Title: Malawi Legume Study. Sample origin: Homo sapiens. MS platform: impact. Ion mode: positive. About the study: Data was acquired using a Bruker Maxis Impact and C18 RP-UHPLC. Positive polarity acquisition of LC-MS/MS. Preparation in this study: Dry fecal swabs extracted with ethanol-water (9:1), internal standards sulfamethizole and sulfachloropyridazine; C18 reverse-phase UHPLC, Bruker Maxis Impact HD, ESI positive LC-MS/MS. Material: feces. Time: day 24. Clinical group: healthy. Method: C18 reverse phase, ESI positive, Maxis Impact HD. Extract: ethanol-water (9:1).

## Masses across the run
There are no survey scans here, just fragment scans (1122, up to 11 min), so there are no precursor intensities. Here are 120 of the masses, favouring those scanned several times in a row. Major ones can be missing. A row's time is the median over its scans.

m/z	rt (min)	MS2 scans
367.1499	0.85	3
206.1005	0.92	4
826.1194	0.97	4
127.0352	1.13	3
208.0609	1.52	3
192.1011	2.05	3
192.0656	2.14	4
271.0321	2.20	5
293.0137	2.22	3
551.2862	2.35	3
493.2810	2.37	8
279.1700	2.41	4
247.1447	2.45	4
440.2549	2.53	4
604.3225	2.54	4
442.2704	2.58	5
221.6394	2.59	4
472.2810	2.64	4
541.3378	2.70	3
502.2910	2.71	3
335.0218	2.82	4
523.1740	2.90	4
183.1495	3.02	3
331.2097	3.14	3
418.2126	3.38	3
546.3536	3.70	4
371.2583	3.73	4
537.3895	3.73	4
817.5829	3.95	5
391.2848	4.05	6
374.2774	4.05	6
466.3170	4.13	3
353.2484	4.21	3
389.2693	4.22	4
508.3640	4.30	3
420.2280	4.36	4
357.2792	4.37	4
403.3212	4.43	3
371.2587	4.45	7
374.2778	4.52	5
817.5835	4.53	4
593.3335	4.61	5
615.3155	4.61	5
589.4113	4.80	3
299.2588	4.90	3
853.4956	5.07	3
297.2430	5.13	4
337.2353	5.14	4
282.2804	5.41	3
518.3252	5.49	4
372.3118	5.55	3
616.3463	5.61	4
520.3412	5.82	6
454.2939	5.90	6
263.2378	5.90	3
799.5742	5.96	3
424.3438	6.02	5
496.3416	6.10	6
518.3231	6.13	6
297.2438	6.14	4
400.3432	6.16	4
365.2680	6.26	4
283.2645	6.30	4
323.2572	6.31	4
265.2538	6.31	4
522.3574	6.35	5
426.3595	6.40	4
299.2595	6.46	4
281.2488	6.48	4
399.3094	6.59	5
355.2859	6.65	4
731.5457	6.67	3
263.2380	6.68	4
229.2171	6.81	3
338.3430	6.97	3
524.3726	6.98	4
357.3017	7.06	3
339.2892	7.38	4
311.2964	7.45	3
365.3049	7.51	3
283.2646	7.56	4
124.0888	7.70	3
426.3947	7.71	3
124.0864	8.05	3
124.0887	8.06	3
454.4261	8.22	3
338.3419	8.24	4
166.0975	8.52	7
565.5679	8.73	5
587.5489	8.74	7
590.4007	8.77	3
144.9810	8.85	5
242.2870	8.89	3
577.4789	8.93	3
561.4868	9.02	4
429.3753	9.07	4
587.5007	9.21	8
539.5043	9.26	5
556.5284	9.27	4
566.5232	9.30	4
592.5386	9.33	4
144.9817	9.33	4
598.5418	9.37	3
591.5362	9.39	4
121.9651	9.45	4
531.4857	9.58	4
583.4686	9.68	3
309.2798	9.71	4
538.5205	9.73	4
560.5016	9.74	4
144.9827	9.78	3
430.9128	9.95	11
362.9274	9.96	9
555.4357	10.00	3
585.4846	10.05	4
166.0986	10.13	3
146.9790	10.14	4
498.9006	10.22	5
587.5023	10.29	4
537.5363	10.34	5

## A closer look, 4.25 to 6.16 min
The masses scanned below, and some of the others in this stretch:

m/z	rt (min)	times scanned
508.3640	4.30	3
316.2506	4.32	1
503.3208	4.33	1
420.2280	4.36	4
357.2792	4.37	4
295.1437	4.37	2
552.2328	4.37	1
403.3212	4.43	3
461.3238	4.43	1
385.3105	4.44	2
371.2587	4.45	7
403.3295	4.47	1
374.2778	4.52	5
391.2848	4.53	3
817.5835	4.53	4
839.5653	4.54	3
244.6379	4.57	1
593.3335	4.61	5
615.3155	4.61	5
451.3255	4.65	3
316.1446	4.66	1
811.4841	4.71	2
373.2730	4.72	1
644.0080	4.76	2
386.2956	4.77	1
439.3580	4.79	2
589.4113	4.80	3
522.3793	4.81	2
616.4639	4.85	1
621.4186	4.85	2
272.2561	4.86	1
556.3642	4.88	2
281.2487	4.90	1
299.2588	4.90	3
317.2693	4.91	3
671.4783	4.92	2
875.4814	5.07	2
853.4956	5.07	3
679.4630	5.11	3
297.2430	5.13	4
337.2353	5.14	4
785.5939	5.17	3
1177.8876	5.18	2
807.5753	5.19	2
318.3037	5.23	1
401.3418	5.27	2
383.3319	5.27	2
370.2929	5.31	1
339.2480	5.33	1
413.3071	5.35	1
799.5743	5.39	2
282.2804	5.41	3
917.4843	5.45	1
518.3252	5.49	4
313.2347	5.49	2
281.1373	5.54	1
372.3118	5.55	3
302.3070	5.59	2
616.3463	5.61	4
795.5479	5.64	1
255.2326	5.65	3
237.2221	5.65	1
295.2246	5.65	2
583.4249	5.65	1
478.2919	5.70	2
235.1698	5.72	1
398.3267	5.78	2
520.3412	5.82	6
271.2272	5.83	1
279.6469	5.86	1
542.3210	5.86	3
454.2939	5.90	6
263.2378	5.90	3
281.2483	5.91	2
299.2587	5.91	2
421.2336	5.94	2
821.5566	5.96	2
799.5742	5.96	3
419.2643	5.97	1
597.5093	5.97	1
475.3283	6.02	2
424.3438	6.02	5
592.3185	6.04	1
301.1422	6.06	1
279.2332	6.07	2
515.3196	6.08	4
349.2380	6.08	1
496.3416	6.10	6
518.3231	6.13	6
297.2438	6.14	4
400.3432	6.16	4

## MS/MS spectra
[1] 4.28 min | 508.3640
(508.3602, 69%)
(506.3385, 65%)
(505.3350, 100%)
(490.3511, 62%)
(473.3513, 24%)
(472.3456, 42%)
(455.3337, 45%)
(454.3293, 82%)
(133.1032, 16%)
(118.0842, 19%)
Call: Ion formula probably C29H50NO6+. Likely class: Steroids and steroid derivatives.
Annotated peaks:
  508.3602 C29H50NO6+ (precursor)
  490.3511 C29H48NO5+
  472.3456 C29H46NO4+
  455.3337 C26H47O6+
Possible structures for C29H49NO6 [M+H]+ (probability):
  Val-CA, CC(C)C(NC(=O)CCC(C)C1CCC2C3C(O)CC4CC(O)CCC4(C)C3CC(O)C12C)C(=O)O (0.06)
  CCC1C(O)C2C(CC(O)C3(C)C(C(C)CCC(=O)NCCC(=O)O)CCC23)C2(C)CCC(O)CC12 (0.05)
  none of these (0.89)

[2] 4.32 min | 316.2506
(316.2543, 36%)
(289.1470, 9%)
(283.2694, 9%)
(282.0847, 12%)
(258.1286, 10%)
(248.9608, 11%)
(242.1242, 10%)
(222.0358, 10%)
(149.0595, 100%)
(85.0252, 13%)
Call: Composition C17H34NO4+; not identified further. Likely class: Fatty Acyls. This scan alone may not settle the call.
Annotated peaks:
  149.0595 C9H9O2+

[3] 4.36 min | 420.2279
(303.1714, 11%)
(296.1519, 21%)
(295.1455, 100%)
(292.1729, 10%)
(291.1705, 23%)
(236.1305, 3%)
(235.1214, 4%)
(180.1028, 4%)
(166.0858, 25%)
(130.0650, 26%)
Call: Ion formula probably C25H30N3O3+.
Annotated peaks:
  303.1714 C17H23N2O3+
  295.1455 C18H19N2O2+
  291.1705 C16H23N2O3+
  235.1214 C16H15N2+
  180.1028 C10H14NO2+
  166.0858 C9H12NO2+
  130.0650 C9H8N+

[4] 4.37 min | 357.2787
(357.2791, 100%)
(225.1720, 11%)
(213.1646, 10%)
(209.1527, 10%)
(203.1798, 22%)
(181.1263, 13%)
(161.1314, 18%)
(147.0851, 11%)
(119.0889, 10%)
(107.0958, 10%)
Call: Ion formula probably C24H37O2+.

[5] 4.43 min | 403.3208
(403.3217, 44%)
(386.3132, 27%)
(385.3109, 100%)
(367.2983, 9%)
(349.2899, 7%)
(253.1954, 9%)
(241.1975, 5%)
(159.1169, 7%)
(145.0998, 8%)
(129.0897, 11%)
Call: Tentatively CC(CCC(O)CCO)C1CCC2C3C(O)CC4CC(O)CCC4(C)C3CC(O)C12C or a related isomer (C26H46O5, [M+H-2H2O]+). Likely class: Steroids and steroid derivatives.
Annotated peaks:
  403.3217 C26H43O3+ (precursor)
  385.3109 C26H41O2+
  367.2983 C26H39O+
  349.2899 C26H37+
  159.1169 C12H15+

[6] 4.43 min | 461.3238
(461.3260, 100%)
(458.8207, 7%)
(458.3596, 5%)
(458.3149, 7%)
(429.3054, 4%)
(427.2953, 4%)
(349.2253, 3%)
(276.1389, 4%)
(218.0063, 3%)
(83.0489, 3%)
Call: Ion formula probably C28H45O5+. This scan alone may not settle the call.

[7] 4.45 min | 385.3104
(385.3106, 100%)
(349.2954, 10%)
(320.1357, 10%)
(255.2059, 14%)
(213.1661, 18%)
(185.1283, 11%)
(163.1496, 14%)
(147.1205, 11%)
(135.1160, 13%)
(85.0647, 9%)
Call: Ion formula probably C26H41O2+. This scan alone may not settle the call.

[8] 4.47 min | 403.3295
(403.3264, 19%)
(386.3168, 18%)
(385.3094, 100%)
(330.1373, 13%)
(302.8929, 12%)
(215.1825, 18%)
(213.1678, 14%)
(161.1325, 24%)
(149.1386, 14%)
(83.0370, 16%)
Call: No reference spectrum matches. Formula: undetermined. Small ions: 161.1325 C12H17+, 149.1386 C5H17N4O+.

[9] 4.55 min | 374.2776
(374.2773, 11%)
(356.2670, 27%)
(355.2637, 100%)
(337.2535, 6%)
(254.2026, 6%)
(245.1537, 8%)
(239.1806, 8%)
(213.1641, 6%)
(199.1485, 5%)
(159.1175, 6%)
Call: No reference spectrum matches. Tentative formulas, best first: C22H36N3O2+, score 0.63. Top candidate: [M+H]+ of C22H35N3O2. Assuming C22H36N3O2+: peaks explained: 245.1537 C16H21O2+, 239.1806 C18H23+, 213.1641 C16H21+, 199.1485 C15H19+, 159.1175 C12H15+.

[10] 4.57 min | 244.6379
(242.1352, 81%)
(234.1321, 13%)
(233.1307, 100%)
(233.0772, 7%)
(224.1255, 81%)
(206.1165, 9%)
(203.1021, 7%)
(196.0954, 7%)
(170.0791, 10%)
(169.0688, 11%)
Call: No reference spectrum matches. Formula: undetermined.

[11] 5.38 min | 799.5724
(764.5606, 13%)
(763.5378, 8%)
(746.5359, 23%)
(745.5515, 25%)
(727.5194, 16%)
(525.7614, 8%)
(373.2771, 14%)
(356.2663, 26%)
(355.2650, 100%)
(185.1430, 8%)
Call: Ion formula probably C48H79O9+.
Annotated peaks:
  727.5194 C44H71O8+
  373.2771 C24H37O3+
  355.2650 C24H35O2+
Possible structures for C48H78O9 [M+H]+ (probability):
  CC(CCC(=O)OC1CCC2(C)C(C1)CC(O)C1C2CC(O)C2(C)C(C(C)CCC(=O)O)CCC12)C1CCC2C3C(O)CC4CC(O)CCC4(C)C3CC(O)C12C (0.32)
  CC(CCC(=O)OC(=O)CCC(C)C1CCC2C3C(O)CC4CC(O)CCC4(C)C3CC(O)C12C)C1CCC2C3C(O)CC4CC(O)CCC4(C)C3CC(O)C12C (0.05)
  none of these (0.63)

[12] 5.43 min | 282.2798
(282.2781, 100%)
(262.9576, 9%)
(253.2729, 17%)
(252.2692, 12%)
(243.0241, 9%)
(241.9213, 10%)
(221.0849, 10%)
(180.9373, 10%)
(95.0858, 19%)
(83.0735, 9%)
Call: C18H36NO+; most likely C18H35NO as [M+H]+. No structure assigned.

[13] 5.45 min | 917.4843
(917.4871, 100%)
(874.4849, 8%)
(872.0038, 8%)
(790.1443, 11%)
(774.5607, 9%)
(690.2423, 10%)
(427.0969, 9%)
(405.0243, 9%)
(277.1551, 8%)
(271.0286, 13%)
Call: Ion formula probably C47H74NaO16+. This scan alone may not settle the call.

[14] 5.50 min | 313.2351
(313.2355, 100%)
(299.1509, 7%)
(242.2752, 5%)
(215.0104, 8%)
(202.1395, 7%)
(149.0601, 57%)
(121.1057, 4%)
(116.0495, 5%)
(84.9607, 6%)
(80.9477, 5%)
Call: Ion formula probably C18H33O4+. This scan alone may not settle the call.
Annotated peaks:
  313.2355 C18H33O4+ (precursor)
  149.0601 C9H9O2+

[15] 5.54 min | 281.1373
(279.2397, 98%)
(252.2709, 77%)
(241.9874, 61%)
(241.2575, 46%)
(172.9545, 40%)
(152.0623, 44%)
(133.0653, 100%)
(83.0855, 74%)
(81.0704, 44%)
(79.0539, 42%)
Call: Ion formula probably C15H21O5+. This scan alone may not settle the call. Much of the strong signal is not assigned to this ion.

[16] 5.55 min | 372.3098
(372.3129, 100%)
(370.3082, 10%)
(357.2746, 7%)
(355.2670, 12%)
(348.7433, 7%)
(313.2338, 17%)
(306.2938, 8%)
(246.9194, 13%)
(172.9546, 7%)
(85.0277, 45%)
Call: Composition C21H42NO4+; not identified further. This scan alone may not settle the call.

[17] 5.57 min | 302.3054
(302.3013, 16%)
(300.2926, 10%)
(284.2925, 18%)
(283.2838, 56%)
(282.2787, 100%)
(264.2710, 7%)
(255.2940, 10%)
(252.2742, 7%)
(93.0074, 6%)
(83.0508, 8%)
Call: Ion formula probably C18H40NO2+.

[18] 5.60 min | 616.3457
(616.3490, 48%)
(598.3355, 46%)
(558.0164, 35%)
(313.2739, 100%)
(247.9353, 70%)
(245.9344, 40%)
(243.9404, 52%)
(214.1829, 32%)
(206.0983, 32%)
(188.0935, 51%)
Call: Ion formula probably C27H55NO12P+. Much of the strong signal is not assigned to this ion.

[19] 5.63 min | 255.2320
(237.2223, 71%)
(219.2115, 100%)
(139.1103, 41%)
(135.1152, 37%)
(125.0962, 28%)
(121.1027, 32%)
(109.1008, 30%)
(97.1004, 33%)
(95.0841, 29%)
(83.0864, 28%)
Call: Composition C16H31O2+; not identified further. This scan alone may not settle the call.
Annotated peaks:
  237.2223 C16H29O+
  219.2115 C16H27+
  125.0962 C8H13O+
  109.1008 C8H13+
  97.1004 C7H13+
  83.0864 C6H11+

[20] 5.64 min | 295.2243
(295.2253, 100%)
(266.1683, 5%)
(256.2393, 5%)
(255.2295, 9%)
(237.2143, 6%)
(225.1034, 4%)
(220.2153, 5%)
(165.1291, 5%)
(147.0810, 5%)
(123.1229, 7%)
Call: Ion formula probably C18H31O3+. This scan alone may not settle the call.

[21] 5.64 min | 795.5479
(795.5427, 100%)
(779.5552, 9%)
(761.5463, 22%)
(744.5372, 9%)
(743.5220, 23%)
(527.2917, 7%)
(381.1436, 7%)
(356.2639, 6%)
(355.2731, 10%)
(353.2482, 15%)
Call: Ion formula probably C39H80NaO14+. This ion alone may not settle the call.

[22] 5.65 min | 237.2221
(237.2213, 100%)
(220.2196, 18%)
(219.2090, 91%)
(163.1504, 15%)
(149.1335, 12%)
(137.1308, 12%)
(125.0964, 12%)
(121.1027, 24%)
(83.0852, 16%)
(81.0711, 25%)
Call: C16H29O+; most likely C16H28O as [M+H]+. No structure assigned.

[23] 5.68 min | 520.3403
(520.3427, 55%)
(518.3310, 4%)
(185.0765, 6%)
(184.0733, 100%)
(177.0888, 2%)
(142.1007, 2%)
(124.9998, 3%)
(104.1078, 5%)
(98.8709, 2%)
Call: LPC 18:2, C26H50NO7P, [M+H]+; lysophosphatidylcholine by its class-specific fragments.
Annotated peaks:
  520.3427 C26H51NO7P+ (precursor)
  184.0733 C5H15NO4P+
  104.1078 C5H14NO+

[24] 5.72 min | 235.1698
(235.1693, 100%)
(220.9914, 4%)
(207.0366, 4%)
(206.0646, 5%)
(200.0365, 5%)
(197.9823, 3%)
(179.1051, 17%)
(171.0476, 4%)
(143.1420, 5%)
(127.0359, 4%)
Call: C15H23O2+; most likely C15H22O2 as [M+H]+. No structure assigned.

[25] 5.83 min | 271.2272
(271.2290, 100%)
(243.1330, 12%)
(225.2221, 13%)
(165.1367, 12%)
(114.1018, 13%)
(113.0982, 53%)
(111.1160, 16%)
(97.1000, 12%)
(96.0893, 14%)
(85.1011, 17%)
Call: Ion formula probably C16H31O3+.

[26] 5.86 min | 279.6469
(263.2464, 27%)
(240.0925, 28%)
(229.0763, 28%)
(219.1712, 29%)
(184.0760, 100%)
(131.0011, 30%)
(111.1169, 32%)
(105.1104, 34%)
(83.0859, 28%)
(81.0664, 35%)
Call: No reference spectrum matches. Formula: undetermined.

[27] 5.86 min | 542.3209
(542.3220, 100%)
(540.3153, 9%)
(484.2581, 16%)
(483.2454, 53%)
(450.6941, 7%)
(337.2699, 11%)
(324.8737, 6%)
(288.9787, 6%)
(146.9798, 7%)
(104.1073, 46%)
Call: Comes out with scan 23, and the two masses fit one molecule, C26H50NO7P, as [M+H]+ there and [M+Na]+ here. Tentatively the lipid LPC 18:2 (C26H50NO7P, [M+Na]+).
Annotated peaks:
  483.2454 C23H41NaO7P+
  337.2699 C19H38NaO3+
  104.1073 C5H14NO+

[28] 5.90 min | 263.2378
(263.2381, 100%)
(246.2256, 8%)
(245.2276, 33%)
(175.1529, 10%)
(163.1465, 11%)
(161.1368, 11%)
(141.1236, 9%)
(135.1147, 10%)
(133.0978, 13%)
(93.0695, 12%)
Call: Composition C18H31O+; not identified further.

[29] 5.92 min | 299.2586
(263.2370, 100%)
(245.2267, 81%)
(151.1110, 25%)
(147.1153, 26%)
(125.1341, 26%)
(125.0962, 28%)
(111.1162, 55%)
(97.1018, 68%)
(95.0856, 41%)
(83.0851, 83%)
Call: Composition C18H35O3+; not identified further.
Annotated peaks:
  263.2370 C18H31O+
  245.2267 C18H29+
  151.1110 C10H15O+
  125.0962 C8H13O+
  111.1162 C8H15+
  97.1018 C7H13+
  95.0856 C7H11+
  83.0851 C6H11+

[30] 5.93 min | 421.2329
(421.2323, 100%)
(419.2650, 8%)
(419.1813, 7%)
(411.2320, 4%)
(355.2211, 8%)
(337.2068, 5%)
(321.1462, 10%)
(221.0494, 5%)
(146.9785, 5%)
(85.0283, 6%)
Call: Tentatively Tri(butoxyethyl)phosphate, CCCCOCCOP(=O)(OCCOCCCC)OCCOCCCC (C18H39O7P, [M+Na]+).

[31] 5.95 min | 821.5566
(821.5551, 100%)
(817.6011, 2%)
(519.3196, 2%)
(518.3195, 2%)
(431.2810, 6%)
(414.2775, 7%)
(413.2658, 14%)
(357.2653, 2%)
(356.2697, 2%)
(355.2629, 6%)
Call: C48H78NaO9+; most likely C48H78O9 as [M+Na]+. No structure assigned. This ion alone may not settle the call.
Annotated peaks:
  821.5551 C48H78NaO9+ (precursor)
  431.2810 C26H39O5+

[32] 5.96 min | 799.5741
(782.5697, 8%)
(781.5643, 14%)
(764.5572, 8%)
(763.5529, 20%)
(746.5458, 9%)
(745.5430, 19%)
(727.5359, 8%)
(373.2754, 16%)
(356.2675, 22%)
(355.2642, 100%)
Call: Elutes with scan 31, and the two masses fit one molecule, C48H78O9, as [M+Na]+ there and [M+H]+ here. That would make the ion C48H79O9+.
Annotated peaks:
  781.5643 C48H77O8+
  763.5529 C48H75O7+
  745.5430 C48H73O6+
  727.5359 C48H71O5+
  373.2754 C24H37O3+
  355.2642 C24H35O2+
Possible structures for C48H78O9 [M+H]+ (probability):
  CC(CCC(=O)OC1CCC2(C)C(C1)CC(O)C1C2CC(O)C2(C)C(C(C)CCC(=O)O)CCC12)C1CCC2C3C(O)CC4CC(O)CCC4(C)C3CC(O)C12C (0.48)
  CC(CCC(=O)OC(=O)CCC(C)C1CCC2C3C(O)CC4CC(O)CCC4(C)C3CC(O)C12C)C1CCC2C3C(O)CC4CC(O)CCC4(C)C3CC(O)C12C (0.07)
  none of these (0.45)

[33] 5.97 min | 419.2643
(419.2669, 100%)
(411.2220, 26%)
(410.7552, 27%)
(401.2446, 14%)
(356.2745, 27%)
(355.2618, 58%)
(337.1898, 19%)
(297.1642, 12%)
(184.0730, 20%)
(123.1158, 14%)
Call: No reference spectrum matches. Formula: undetermined.

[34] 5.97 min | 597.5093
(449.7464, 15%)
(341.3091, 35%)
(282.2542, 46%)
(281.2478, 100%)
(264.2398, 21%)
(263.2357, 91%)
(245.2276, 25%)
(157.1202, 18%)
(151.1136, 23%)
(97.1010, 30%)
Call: Ion formula probably C36H69O6+.
Annotated peaks:
  281.2478 C18H33O2+
  263.2357 C18H31O+
  245.2276 C18H29+
  97.1010 C7H13+

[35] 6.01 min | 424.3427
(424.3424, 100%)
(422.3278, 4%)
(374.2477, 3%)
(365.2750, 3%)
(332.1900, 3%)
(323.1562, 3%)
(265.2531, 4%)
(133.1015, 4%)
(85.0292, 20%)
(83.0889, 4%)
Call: Composition C25H46NO4+; not identified further.

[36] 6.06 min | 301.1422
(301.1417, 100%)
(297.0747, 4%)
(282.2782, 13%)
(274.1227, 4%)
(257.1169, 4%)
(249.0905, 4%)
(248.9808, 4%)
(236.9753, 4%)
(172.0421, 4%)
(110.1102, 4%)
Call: Ion formula probably C16H22NaO4+. This scan alone may not settle the call.

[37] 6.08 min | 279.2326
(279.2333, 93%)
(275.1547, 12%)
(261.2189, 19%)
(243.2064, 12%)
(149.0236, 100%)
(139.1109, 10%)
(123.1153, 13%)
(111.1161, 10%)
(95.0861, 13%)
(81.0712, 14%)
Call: Composition C18H31O2+; not identified further.

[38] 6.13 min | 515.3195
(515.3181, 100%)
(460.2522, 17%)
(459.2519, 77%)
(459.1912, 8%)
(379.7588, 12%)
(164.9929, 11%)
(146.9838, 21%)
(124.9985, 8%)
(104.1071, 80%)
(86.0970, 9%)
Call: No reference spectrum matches. Formula: undetermined. Small ions: 104.1071 C5H14NO+, 86.0970 C5H12N+. Possible markers: 104.1071 (choline).

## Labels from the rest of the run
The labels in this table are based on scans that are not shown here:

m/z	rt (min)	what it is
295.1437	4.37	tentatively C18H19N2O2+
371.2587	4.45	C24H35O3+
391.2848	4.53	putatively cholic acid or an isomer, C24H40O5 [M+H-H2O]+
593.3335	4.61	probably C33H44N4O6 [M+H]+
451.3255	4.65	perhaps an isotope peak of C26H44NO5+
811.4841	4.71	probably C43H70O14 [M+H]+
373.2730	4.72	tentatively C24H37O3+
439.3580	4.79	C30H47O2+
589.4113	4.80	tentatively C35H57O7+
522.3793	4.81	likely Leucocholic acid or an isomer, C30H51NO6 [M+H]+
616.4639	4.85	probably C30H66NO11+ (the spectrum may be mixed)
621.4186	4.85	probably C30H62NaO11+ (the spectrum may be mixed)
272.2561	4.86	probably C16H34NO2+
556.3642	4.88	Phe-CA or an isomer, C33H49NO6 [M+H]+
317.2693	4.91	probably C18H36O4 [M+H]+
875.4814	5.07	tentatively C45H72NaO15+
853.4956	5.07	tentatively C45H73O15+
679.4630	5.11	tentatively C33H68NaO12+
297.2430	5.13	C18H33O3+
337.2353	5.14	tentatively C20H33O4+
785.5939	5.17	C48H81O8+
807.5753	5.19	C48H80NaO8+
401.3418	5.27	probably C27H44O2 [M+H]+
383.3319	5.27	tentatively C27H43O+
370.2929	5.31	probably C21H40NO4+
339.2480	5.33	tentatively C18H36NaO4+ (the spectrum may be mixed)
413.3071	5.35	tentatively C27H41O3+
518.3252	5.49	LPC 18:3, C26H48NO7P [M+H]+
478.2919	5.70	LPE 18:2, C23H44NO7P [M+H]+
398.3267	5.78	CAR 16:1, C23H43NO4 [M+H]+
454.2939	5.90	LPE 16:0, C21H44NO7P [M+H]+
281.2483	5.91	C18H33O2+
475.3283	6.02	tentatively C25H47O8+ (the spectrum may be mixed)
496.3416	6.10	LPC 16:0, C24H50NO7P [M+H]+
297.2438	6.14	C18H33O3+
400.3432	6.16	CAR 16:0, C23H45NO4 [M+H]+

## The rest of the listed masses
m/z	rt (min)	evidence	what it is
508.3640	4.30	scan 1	tentatively C29H50NO6+
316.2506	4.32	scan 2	probably C17H34NO4+
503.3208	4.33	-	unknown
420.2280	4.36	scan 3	tentatively C25H30N3O3+
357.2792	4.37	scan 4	tentatively C24H37O2+
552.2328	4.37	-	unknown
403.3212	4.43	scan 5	tentatively CC(CCC(O)CCO)C1CCC2C3C(O)CC4CC(O)CCC4(C)C3CC(O)C12C or an isomer, C26H46O5 [M+H-2H2O]+
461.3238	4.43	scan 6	tentatively C28H45O5+
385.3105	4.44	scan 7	tentatively C26H41O2+
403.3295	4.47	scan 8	unknown
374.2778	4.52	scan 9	unknown
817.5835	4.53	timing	probably [2M+H]+ of the molecule that gives 391.2848 (putatively cholic acid or an isomer)
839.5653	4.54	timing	probably [2M+Na]+ of the molecule that gives 391.2848 (putatively cholic acid or an isomer)
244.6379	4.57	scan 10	unknown
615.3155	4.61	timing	probably [M+Na]+ of the molecule that gives 593.3335 (C33H44N4O6)
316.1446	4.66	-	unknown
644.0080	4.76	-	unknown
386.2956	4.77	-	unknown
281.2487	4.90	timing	probably [M+H-2H2O]+ of the molecule that gives 317.2693 (C18H36O4)
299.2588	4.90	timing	probably [M+H-H2O]+ of the molecule that gives 317.2693 (C18H36O4)
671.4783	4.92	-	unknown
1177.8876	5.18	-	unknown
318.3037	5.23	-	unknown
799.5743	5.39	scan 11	tentatively C48H79O9+
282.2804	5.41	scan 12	probably C18H35NO [M+H]+
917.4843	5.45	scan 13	tentatively C47H74NaO16+
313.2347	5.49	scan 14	tentatively C18H33O4+
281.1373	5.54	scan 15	tentatively C15H21O5+ (the spectrum may be mixed)
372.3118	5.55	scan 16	probably C21H42NO4+
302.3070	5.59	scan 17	tentatively C18H40NO2+
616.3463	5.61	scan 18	tentatively C27H55NO12P+ (the spectrum may be mixed)
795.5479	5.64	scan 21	tentatively C39H80NaO14+
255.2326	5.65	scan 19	probably C16H31O2+
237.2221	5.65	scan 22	probably C16H28O [M+H]+
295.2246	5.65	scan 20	tentatively C18H31O3+
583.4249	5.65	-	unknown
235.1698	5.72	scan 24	probably C15H22O2 [M+H]+
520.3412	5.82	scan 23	LPC 18:2, C26H50NO7P [M+H]+
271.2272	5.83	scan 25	tentatively C16H31O3+
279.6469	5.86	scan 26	unknown
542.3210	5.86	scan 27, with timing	probably [M+Na]+ of the molecule that gives 520.3412 (LPC 18:2)
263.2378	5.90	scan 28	probably C18H31O+
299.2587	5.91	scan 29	C18H35O3+
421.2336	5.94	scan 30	tentatively Tri(butoxyethyl)phosphate, C18H39O7P [M+Na]+, usually a lab contaminant
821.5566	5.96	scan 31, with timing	probably [M+Na]+ of the molecule that gives 799.5742 (C48H78O9)
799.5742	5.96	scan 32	probably C48H78O9 [M+H]+
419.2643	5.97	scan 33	unknown
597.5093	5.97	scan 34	tentatively C36H69O6+
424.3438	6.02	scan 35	probably C25H46NO4+
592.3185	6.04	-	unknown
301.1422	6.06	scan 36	tentatively C16H22NaO4+
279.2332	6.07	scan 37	probably C18H31O2+
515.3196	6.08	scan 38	unknown
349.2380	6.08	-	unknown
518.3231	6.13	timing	probably [M+Na]+ of the molecule that gives 496.3416 (LPC 16:0)

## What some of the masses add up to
- At 4.53 min, 3 masses probably come from one molecule, putatively cholic acid or an isomer (C24H40O5): 391.2848 [M+H-H2O]+, 817.5835 [2M+H]+ and 839.5653 [2M+Na]+.
- At 4.61 min, 2 masses probably come from one molecule, C33H44N4O6: 593.3335 [M+H]+ and 615.3155 [M+Na]+.
- At 4.91 min, 3 masses probably come from one molecule, C18H36O4: 317.2693 [M+H]+, 299.2588 [M+H-H2O]+ and 281.2487 [M+H-2H2O]+.
- At 5.82 min, 2 masses probably come from one molecule, LPC 18:2 (C26H50NO7P): 520.3412 [M+H]+ and 542.3210 [M+Na]+.
- At 5.96 min, 2 masses probably come from one molecule, C48H78O9: 799.5742 [M+H]+ and 821.5566 [M+Na]+.
- At 6.10 min, 2 masses probably come from one molecule, LPC 16:0 (C24H50NO7P): 496.3416 [M+H]+ and 518.3231 [M+Na]+.